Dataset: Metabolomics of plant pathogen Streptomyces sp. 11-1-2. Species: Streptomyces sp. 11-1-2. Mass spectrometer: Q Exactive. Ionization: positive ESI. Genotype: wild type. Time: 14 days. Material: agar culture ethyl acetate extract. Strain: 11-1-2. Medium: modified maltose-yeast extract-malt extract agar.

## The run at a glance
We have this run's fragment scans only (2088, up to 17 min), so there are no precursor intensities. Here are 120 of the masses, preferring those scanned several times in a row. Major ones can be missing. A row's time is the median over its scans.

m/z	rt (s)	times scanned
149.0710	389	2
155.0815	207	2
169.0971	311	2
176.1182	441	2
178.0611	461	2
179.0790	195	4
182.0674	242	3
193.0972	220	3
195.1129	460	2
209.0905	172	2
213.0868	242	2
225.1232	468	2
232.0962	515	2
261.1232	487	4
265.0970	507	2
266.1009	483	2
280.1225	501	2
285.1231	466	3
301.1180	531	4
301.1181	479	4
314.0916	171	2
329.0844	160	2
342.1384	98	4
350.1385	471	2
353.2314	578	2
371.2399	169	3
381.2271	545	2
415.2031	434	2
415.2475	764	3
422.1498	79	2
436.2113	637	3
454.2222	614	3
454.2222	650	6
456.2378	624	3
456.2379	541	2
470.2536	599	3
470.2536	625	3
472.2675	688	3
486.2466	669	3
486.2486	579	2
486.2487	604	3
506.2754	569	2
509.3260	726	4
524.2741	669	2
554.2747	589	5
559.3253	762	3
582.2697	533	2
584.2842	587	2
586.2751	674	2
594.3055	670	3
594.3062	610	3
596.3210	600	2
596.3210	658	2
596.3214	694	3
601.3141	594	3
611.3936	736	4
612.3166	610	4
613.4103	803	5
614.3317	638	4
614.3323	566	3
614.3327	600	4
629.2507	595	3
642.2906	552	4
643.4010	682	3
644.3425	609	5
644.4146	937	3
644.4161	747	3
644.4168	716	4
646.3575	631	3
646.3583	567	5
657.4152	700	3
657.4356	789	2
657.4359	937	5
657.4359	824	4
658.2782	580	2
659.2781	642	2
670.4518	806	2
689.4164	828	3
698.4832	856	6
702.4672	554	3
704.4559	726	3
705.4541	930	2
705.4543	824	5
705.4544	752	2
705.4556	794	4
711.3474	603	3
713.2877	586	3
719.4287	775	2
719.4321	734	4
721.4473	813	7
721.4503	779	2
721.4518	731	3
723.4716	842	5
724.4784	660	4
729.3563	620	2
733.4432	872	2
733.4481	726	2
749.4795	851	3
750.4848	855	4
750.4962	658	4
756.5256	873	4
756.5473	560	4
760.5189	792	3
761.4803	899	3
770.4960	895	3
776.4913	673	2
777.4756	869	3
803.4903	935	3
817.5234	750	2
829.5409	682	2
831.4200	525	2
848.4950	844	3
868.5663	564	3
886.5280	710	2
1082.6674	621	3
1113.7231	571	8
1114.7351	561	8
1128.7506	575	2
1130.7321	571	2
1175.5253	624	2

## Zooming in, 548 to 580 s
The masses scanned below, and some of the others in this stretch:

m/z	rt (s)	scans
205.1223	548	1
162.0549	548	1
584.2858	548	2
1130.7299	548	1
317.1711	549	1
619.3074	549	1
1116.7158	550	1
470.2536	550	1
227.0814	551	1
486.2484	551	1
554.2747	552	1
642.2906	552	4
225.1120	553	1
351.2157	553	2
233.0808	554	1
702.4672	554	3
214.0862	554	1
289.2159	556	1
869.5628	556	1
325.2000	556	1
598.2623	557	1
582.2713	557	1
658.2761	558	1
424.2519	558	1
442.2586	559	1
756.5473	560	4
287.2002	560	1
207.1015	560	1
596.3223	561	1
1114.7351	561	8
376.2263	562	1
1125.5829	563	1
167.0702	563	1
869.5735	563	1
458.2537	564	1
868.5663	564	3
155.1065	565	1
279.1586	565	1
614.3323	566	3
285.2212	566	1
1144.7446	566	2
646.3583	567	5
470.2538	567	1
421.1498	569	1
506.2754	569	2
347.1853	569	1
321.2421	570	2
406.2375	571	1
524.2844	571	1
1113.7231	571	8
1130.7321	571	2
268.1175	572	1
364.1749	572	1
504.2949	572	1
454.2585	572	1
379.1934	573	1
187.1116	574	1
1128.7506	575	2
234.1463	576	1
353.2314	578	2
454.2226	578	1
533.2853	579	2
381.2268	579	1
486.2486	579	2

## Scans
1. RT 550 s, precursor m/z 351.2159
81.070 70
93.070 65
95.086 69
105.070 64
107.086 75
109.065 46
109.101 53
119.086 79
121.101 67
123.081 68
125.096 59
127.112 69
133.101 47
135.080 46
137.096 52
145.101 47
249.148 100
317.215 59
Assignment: Tentative composition C20H31O5+.
Peaks:
- m/z 81.070 C6H9+
- m/z 93.070 C7H9+
- m/z 95.086 C7H11+
- m/z 105.070 C8H9+
- m/z 107.086 C8H11+
- m/z 109.065 C7H9O+
- m/z 109.101 C8H13+
- m/z 119.086 C9H11+
- m/z 121.101 C9H13+
- m/z 123.081 C8H11O+
- m/z 125.096 C8H13O+
- m/z 127.112 C8H15O+
- m/z 133.101 C10H13+
- m/z 135.080 C9H11O+
- m/z 137.096 C9H13O+
- m/z 145.101 C11H13+

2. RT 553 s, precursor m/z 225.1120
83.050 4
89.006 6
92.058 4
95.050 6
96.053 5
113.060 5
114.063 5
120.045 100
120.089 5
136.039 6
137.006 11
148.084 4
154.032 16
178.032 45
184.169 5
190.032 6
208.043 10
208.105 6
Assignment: Tentative composition C12H17O4+. This scan alone may not settle the call. Some main peaks are unassigned, so the spectrum may be mixed.

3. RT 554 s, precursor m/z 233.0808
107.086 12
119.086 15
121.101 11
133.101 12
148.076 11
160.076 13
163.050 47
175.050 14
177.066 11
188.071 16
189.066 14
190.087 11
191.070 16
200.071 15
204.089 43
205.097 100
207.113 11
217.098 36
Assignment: Likely calcium adduct ion: CaC7H17N2O4+.

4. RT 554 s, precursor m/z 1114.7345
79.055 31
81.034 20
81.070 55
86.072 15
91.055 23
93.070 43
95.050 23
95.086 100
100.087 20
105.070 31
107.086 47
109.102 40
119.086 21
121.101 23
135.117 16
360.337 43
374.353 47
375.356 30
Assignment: Tentative composition C58H104N3O17+.
Peaks:
- m/z 79.055 C6H7+
- m/z 81.034 C5H5O+
- m/z 81.070 C6H9+
- m/z 86.072 C3H8N3+
- m/z 91.055 C7H7+
- m/z 93.070 C7H9+
- m/z 95.050 C6H7O+
- m/z 95.086 C7H11+
- m/z 100.087 C4H10N3+
- m/z 105.070 C8H9+
- m/z 107.086 C8H11+
- m/z 109.102 C8H13+
- m/z 119.086 C9H11+
- m/z 121.101 C9H13+
- m/z 135.117 C10H15+
- m/z 360.337 C23H42N3+
- m/z 374.353 C24H44N3+

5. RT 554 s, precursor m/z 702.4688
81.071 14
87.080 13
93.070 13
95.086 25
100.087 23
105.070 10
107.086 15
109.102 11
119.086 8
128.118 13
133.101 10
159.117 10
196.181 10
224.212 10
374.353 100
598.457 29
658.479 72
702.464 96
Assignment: Fragments with one fitting formula: 159.117 C12H15+, 133.101 C10H13+, 128.118 C6H14N3+, 119.086 C9H11+, 109.102 C8H13+, 107.086 C8H11+, 105.070 C8H9+, 100.087 C4H10N3+, 95.086 C7H11+, 93.070 C7H9+, 81.071 C6H9+. Tentative formulas, best first: C39H64N3O8+ 0.29.

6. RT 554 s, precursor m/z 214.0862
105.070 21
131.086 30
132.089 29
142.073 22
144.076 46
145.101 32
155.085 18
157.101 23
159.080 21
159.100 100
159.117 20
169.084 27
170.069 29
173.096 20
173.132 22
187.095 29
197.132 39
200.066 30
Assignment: Fragments with one fitting formula: 159.080 C11H11O+, 155.085 C12H11+, 131.086 C10H11+, 105.070 C8H9+.

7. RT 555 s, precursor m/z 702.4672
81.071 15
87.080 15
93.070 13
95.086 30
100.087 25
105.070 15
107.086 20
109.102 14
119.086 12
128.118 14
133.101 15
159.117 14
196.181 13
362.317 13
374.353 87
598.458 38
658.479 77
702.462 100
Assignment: Neutral losses: CO2 to 658.479. Fragments with one fitting formula: 159.117 C12H15+, 133.101 C10H13+, 128.118 C6H14N3+, 119.086 C9H11+, 109.102 C8H13+, 107.086 C8H11+, 105.070 C8H9+, 100.087 C4H10N3+, 95.086 C7H11+, 93.070 C7H9+, 81.071 C6H9+.

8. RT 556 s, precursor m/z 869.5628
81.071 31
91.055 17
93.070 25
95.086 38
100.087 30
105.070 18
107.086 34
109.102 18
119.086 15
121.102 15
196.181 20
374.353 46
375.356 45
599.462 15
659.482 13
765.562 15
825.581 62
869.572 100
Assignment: Fragments with one fitting formula: 121.102 C9H13+, 119.086 C9H11+, 109.102 C8H13+, 107.086 C8H11+, 105.070 C8H9+, 100.087 C4H10N3+, 95.086 C7H11+, 93.070 C7H9+, 91.055 C7H7+, 81.071 C6H9+.

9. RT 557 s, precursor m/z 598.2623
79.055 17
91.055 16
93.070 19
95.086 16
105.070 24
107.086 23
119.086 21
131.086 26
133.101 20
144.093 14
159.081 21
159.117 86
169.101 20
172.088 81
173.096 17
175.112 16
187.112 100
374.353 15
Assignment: Fragments with one fitting formula: 169.101 C13H13+, 159.117 C12H15+, 133.101 C10H13+, 131.086 C10H11+, 119.086 C9H11+, 107.086 C8H11+, 105.070 C8H9+, 95.086 C7H11+, 93.070 C7H9+, 91.055 C7H7+, 79.055 C6H7+. Tentative formulas, best first: C30H41NNaO10+ 0.30.

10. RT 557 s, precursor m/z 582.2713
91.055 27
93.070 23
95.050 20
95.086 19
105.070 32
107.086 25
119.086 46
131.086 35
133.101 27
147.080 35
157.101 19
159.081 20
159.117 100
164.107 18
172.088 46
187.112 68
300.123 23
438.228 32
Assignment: Fragments with one fitting formula: 164.107 C10H14NO+, 159.117 C12H15+, 157.101 C12H13+, 147.080 C10H11O+, 133.101 C10H13+, 131.086 C10H11+, 119.086 C9H11+, 107.086 C8H11+, 105.070 C8H9+, 95.086 C7H11+, 95.050 C6H7O+, 93.070 C7H9+, 91.055 C7H7+. Tentative formulas, best first: C32H40NO9+ 0.14.

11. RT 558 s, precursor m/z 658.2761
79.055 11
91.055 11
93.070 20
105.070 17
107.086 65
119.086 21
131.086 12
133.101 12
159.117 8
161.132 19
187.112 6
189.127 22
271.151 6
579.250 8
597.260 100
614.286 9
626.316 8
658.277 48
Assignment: Fragments with one fitting formula: 161.132 C12H17+, 159.117 C12H15+, 133.101 C10H13+, 131.086 C10H11+, 119.086 C9H11+, 107.086 C8H11+, 105.070 C8H9+, 93.070 C7H9+, 91.055 C7H7+, 79.055 C6H7+. Tentative formulas, best first: C23H48NO20+ 0.31.

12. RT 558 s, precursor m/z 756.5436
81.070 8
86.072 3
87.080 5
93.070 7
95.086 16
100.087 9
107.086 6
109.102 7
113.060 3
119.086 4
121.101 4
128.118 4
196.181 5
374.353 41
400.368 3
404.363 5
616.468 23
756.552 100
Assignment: Fragments with one fitting formula: 128.118 C6H14N3+, 121.101 C9H13+, 119.086 C9H11+, 113.060 C6H9O2+, 109.102 C8H13+, 107.086 C8H11+, 100.087 C4H10N3+, 95.086 C7H11+, 93.070 C7H9+, 86.072 C3H8N3+, 81.070 C6H9+.

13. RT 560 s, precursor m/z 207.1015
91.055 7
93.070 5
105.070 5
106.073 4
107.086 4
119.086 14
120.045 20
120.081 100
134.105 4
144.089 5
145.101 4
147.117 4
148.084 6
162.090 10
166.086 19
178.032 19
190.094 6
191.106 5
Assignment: Fragments with one fitting formula: 119.086 C9H11+, 91.055 C7H7+.

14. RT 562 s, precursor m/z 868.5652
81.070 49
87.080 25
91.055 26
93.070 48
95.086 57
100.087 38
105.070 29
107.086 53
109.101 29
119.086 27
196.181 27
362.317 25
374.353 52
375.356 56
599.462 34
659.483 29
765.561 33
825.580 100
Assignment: Fragments with one fitting formula: 119.086 C9H11+, 109.101 C8H13+, 107.086 C8H11+, 105.070 C8H9+, 100.087 C4H10N3+, 95.086 C7H11+, 93.070 C7H9+, 91.055 C7H7+, 81.070 C6H9+.

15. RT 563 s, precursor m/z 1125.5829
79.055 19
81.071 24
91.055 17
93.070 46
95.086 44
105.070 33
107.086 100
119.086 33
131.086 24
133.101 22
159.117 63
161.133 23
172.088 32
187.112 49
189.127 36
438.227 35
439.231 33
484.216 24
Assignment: Tentative composition C58H85N4O18+. Another ion of the same compound would help confirm this.
Peaks:
- m/z 79.055 C6H7+
- m/z 81.071 C6H9+
- m/z 91.055 C7H7+
- m/z 93.070 C7H9+
- m/z 95.086 C7H11+
- m/z 105.070 C8H9+
- m/z 107.086 C8H11+
- m/z 119.086 C9H11+
- m/z 131.086 C10H11+
- m/z 133.101 C10H13+
- m/z 159.117 C12H15+
- m/z 161.133 C12H17+
- m/z 187.112 C13H15O+
- m/z 189.127 C13H17O+
- m/z 438.227 C26H32NO5+

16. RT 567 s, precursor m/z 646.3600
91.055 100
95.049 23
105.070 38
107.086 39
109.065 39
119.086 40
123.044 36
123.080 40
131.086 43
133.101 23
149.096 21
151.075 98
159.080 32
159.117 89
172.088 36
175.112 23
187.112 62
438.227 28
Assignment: Tentative composition C35H52NO10+.
Peaks:
- m/z 91.055 C7H7+
- m/z 95.049 C6H7O+
- m/z 105.070 C8H9+
- m/z 107.086 C8H11+
- m/z 109.065 C7H9O+
- m/z 119.086 C9H11+
- m/z 123.044 C7H7O2+
- m/z 123.080 C8H11O+
- m/z 131.086 C10H11+
- m/z 133.101 C10H13+
- m/z 149.096 C10H13O+
- m/z 151.075 C9H11O2+
- m/z 159.080 C11H11O+
- m/z 159.117 C12H15+
- m/z 172.088 C12H12O+•
- m/z 175.112 C12H15O+
- m/z 187.112 C13H15O+
- m/z 438.227 C26H32NO5+

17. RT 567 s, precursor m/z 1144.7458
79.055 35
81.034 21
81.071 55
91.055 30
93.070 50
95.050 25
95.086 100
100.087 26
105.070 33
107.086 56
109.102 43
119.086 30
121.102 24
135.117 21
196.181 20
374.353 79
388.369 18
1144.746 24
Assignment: Tentatively CNC(=N)NCCCCCC=C(C)CC(C)C1OC(=O)C(C)C(O)C=CC(C)C(O)CC(O)C(C)C(O)CCC(C)C(O)CC2(O)OC(CC(OC(=O)CC(=O)OC)CC(O)CC(O)C(C)C(O)C(C)=CCCC1C)CC(O)C2O or a related isomer (C59H105N3O18, [M+H]+).
Peaks:
- m/z 79.055 C6H7+
- m/z 81.034 C5H5O+
- m/z 81.071 C6H9+
- m/z 91.055 C7H7+
- m/z 93.070 C7H9+
- m/z 95.050 C6H7O+
- m/z 95.086 C7H11+
- m/z 100.087 C4H10N3+
- m/z 105.070 C8H9+
- m/z 107.086 C8H11+
- m/z 109.102 C8H13+
- m/z 119.086 C9H11+
- m/z 121.102 C9H13+
- m/z 135.117 C10H15+
- m/z 196.181 C11H22N3+
- m/z 374.353 C24H44N3+
- m/z 388.369 C25H46N3+
- m/z 1144.746 C59H106N3O18+ (precursor)
Candidates for C59H105N3O18 [M+H]+, with the chance of each:
- CNC(=N)NCCCCCC=C(C)CC(C)C1OC(=O)C(C)C(O)C=CC(C)C(O)CC(O)C(C)C(O)CCC(C)C(O)CC2(O)OC(CC(OC(=O)CC(=O)OC)CC(O)CC(O)C(C)C(O)C(C)=CCCC1C)CC(O)C2O: 18%
- Methyl guanidylfungin A, CNC(=N)NCCCCCC=C(C)CC(C)C1OC(=O)C(C)C(O)C=CC(C)C(O)CC(O)C(C)C(O)CCC(C)C(O)CC2(OC)OC(CC(OC(=O)CC(=O)O)CC(O)CC(O)C(C)C(O)C(C)=CCCC1C)CC(O)C2O: 6%
- not listed: 76%

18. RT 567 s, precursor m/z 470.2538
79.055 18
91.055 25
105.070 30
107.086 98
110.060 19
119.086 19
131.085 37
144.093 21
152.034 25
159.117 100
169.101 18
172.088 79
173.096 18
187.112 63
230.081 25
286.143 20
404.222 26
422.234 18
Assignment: Tentative composition C27H36NO6+.
Peaks:
- m/z 79.055 C6H7+
- m/z 91.055 C7H7+
- m/z 105.070 C8H9+
- m/z 107.086 C8H11+
- m/z 110.060 C6H8NO+
- m/z 119.086 C9H11+
- m/z 131.085 C10H11+
- m/z 144.093 C11H12+•
- m/z 152.034 C7H6NO3+
- m/z 159.117 C12H15+
- m/z 169.101 C13H13+
- m/z 172.088 C12H12O+•
- m/z 173.096 C12H13O+
- m/z 187.112 C13H15O+
- m/z 230.081 C13H12NO3+
- m/z 404.222 C26H30NO3+
- m/z 422.234 C26H32NO4+ (loss of CH4O2)

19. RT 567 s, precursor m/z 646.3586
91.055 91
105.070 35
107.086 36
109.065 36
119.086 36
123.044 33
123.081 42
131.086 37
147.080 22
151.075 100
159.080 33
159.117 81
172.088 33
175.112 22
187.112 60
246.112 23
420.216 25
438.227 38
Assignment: Tentative composition C35H52NO10+.
Peaks:
- m/z 91.055 C7H7+
- m/z 105.070 C8H9+
- m/z 107.086 C8H11+
- m/z 109.065 C7H9O+
- m/z 119.086 C9H11+
- m/z 123.044 C7H7O2+
- m/z 123.081 C8H11O+
- m/z 131.086 C10H11+
- m/z 147.080 C10H11O+
- m/z 151.075 C9H11O2+
- m/z 159.080 C11H11O+
- m/z 159.117 C12H15+
- m/z 172.088 C12H12O+•
- m/z 175.112 C12H15O+
- m/z 187.112 C13H15O+
- m/z 246.112 C14H16NO3+
- m/z 420.216 C23H32O7+•
- m/z 438.227 C26H32NO5+

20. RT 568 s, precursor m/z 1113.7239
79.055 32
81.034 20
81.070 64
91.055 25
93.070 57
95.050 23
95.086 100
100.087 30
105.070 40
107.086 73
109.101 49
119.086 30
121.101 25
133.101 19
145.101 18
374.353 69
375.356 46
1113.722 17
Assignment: Tentative composition C58H102N3O17+. What was isolated is the M+1 isotope of that ion.

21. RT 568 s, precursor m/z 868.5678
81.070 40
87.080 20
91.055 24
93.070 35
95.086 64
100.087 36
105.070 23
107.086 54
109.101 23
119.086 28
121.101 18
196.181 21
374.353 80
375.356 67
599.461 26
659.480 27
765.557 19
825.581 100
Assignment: Fragments with one fitting formula: 121.101 C9H13+, 119.086 C9H11+, 109.101 C8H13+, 107.086 C8H11+, 105.070 C8H9+, 100.087 C4H10N3+, 95.086 C7H11+, 93.070 C7H9+, 91.055 C7H7+, 81.070 C6H9+.

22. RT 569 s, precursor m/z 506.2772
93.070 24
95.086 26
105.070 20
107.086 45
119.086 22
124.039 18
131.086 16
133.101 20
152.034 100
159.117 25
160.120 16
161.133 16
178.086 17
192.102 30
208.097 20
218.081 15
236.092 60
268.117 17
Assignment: Likely formula C27H39NO8 ([M+H]+, ion C27H40NO8+).
Peaks:
- m/z 93.070 C7H9+
- m/z 95.086 C7H11+
- m/z 105.070 C8H9+
- m/z 107.086 C8H11+
- m/z 119.086 C9H11+
- m/z 124.039 C6H6NO2+
- m/z 131.086 C10H11+
- m/z 133.101 C10H13+
- m/z 152.034 C7H6NO3+
- m/z 159.117 C12H15+
- m/z 161.133 C12H17+
- m/z 178.086 C10H12NO2+
- m/z 192.102 C11H14NO2+
- m/z 208.097 C11H14NO3+
- m/z 218.081 C12H12NO3+
- m/z 236.092 C12H14NO4+
Candidates for C27H39NO8 [M+H]+, with the chance of each:
- COC1CCC=C(C)C(=O)NC2=CC(=O)C(O)=C(CC(C)CC(OC)C(O)C(C)C=C(C)C1O)C2=O (in silico): 12%
- not listed: 88%

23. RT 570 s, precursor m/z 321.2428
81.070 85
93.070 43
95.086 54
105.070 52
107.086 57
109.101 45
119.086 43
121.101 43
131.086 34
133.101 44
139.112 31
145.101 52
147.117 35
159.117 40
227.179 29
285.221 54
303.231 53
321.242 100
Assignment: The ion is C20H33O3+.
Peaks:
- m/z 81.070 C6H9+
- m/z 93.070 C7H9+
- m/z 95.086 C7H11+
- m/z 105.070 C8H9+
- m/z 107.086 C8H11+
- m/z 109.101 C8H13+
- m/z 119.086 C9H11+
- m/z 121.101 C9H13+
- m/z 131.086 C10H11+ (loss of C10H22O3)
- m/z 133.101 C10H13+ (loss of C10H20O3)
- m/z 139.112 C9H15O+ (loss of C11H18O2)
- m/z 145.101 C11H13+ (loss of C9H20O3)
- m/z 147.117 C11H15+ (loss of C9H18O3)
- m/z 159.117 C12H15+ (loss of C8H18O3)
- m/z 227.179 C17H23+
- m/z 285.221 C20H29O+ (loss of 2 H2O)
- m/z 321.242 C20H33O3+ (precursor)

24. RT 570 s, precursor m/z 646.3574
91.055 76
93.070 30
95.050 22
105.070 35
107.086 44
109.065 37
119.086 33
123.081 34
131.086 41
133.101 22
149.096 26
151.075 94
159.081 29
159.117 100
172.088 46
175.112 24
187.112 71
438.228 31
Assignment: Tentative composition C35H52NO10+.
Peaks:
- m/z 91.055 C7H7+
- m/z 93.070 C7H9+
- m/z 95.050 C6H7O+
- m/z 105.070 C8H9+
- m/z 107.086 C8H11+
- m/z 109.065 C7H9O+
- m/z 119.086 C9H11+
- m/z 123.081 C8H11O+
- m/z 131.086 C10H11+
- m/z 133.101 C10H13+
- m/z 149.096 C10H13O+
- m/z 151.075 C9H11O2+
- m/z 159.081 C11H11O+
- m/z 159.117 C12H15+
- m/z 172.088 C12H12O+•
- m/z 175.112 C12H15O+
- m/z 187.112 C13H15O+
- m/z 438.228 C26H32NO5+

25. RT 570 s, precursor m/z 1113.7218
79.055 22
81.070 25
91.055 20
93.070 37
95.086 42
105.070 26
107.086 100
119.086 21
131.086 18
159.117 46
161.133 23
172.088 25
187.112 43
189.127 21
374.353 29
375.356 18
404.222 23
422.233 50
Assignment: Tentative composition C58H102N3O17+. What was isolated is the M+1 isotope of that ion.

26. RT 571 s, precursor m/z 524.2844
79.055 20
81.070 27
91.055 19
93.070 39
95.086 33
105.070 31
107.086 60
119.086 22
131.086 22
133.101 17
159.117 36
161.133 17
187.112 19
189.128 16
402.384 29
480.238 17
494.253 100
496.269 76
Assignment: Tentative composition C27H42NO9+. This scan alone may not settle the call.
Peaks:
- m/z 79.055 C6H7+
- m/z 81.070 C6H9+
- m/z 91.055 C7H7+
- m/z 93.070 C7H9+
- m/z 95.086 C7H11+
- m/z 105.070 C8H9+
- m/z 107.086 C8H11+
- m/z 119.086 C9H11+
- m/z 131.086 C10H11+
- m/z 133.101 C10H13+
- m/z 159.117 C12H15+
- m/z 161.133 C12H17+
- m/z 187.112 C13H15O+
- m/z 189.128 C13H17O+
- m/z 480.238 C25H36O9+•
- m/z 494.253 C26H38O9+•
- m/z 496.269 C26H40O9+•

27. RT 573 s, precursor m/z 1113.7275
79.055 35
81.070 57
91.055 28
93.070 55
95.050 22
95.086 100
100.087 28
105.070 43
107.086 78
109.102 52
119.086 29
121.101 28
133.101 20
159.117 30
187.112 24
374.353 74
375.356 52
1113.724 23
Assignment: Likely formula C58H103N3O18 ([M+H-H2O]+, ion C58H102N3O17+). What was isolated is the M+1 isotope of that ion.

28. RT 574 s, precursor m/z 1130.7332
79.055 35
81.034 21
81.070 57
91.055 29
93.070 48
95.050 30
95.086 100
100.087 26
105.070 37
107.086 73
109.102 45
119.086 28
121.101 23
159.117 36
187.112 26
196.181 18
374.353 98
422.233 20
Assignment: The ion is C58H104N3O18+.
Peaks:
- m/z 79.055 C6H7+
- m/z 81.034 C5H5O+
- m/z 81.070 C6H9+
- m/z 91.055 C7H7+
- m/z 93.070 C7H9+
- m/z 95.050 C6H7O+
- m/z 95.086 C7H11+
- m/z 100.087 C4H10N3+
- m/z 105.070 C8H9+
- m/z 107.086 C8H11+
- m/z 109.102 C8H13+
- m/z 119.086 C9H11+
- m/z 121.101 C9H13+
- m/z 159.117 C12H15+
- m/z 187.112 C13H15O+
- m/z 196.181 C11H22N3+
- m/z 374.353 C24H44N3+
- m/z 422.233 C26H32NO4+

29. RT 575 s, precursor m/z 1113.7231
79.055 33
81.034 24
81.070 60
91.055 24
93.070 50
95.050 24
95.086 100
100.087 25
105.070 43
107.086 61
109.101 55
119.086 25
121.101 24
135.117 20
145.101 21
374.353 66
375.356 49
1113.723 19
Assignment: Tentative composition C58H102N3O17+. What was isolated is the M+1 isotope of that ion.

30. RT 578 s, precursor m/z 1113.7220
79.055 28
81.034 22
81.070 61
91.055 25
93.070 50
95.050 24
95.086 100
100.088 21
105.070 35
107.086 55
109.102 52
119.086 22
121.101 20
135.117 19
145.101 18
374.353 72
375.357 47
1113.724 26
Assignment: Likely formula C58H103N3O18 ([M+H-H2O]+, ion C58H102N3O17+). What was isolated is the M+1 isotope of that ion.

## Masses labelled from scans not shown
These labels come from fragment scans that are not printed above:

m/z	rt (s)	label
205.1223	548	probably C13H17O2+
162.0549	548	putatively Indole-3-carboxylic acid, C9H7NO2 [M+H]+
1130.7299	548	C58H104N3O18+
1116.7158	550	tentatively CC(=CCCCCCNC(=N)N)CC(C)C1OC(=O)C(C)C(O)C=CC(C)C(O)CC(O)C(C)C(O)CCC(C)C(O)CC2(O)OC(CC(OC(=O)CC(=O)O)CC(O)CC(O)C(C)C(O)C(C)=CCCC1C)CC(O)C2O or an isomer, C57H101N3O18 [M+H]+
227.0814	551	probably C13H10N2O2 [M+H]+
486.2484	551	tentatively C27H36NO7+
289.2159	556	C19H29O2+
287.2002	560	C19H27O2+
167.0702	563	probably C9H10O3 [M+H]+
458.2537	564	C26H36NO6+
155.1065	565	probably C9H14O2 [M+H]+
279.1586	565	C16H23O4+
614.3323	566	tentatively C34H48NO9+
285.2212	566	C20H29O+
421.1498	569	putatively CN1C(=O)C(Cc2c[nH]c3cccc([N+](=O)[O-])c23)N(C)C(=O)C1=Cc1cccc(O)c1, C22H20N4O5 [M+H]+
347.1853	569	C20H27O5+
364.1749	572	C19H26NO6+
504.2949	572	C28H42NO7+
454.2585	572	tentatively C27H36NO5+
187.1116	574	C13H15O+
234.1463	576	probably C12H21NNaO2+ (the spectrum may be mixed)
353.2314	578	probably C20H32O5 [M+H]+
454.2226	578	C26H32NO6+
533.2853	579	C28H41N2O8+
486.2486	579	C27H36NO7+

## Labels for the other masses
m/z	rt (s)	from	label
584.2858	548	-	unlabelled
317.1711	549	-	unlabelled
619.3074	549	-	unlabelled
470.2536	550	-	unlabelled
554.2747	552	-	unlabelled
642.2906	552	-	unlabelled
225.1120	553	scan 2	tentatively C12H17O4+ (the spectrum may be mixed)
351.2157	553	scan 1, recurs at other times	tentatively C20H31O5+ (perhaps background, or a peak's tail)
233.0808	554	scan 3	probably a calcium adduct ion
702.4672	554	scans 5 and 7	unlabelled
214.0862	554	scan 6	unlabelled
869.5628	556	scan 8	unlabelled
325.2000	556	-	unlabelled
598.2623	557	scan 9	unlabelled
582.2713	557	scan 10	unlabelled
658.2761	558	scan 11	unlabelled
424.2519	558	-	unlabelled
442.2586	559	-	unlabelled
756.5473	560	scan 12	unlabelled
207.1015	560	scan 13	unlabelled
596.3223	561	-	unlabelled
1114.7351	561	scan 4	tentatively C58H104N3O17+
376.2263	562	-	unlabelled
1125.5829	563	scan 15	tentatively C58H85N4O18+
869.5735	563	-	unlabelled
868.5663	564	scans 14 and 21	unlabelled
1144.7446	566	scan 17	tentatively CNC(=N)NCCCCCC=C(C)CC(C)C1OC(=O)C(C)C(O)C=CC(C)C(O)CC(O)C(C)C(O)CCC(C)C(O)CC2(O)OC(CC(OC(=O)CC(=O)OC)CC(O)CC(O)C(C)C(O)C(C)=CCCC1C)CC(O)C2O or an isomer, C59H105N3O18 [M+H]+
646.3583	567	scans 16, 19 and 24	tentatively C35H52NO10+
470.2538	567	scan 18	tentatively C27H36NO6+
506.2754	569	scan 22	probably C27H39NO8 [M+H]+
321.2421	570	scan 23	C20H33O3+
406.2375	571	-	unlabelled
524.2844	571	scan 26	tentatively C27H42NO9+
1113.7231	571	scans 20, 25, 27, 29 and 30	perhaps an isotope peak of C58H102N3O17+
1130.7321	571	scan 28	C58H104N3O18+
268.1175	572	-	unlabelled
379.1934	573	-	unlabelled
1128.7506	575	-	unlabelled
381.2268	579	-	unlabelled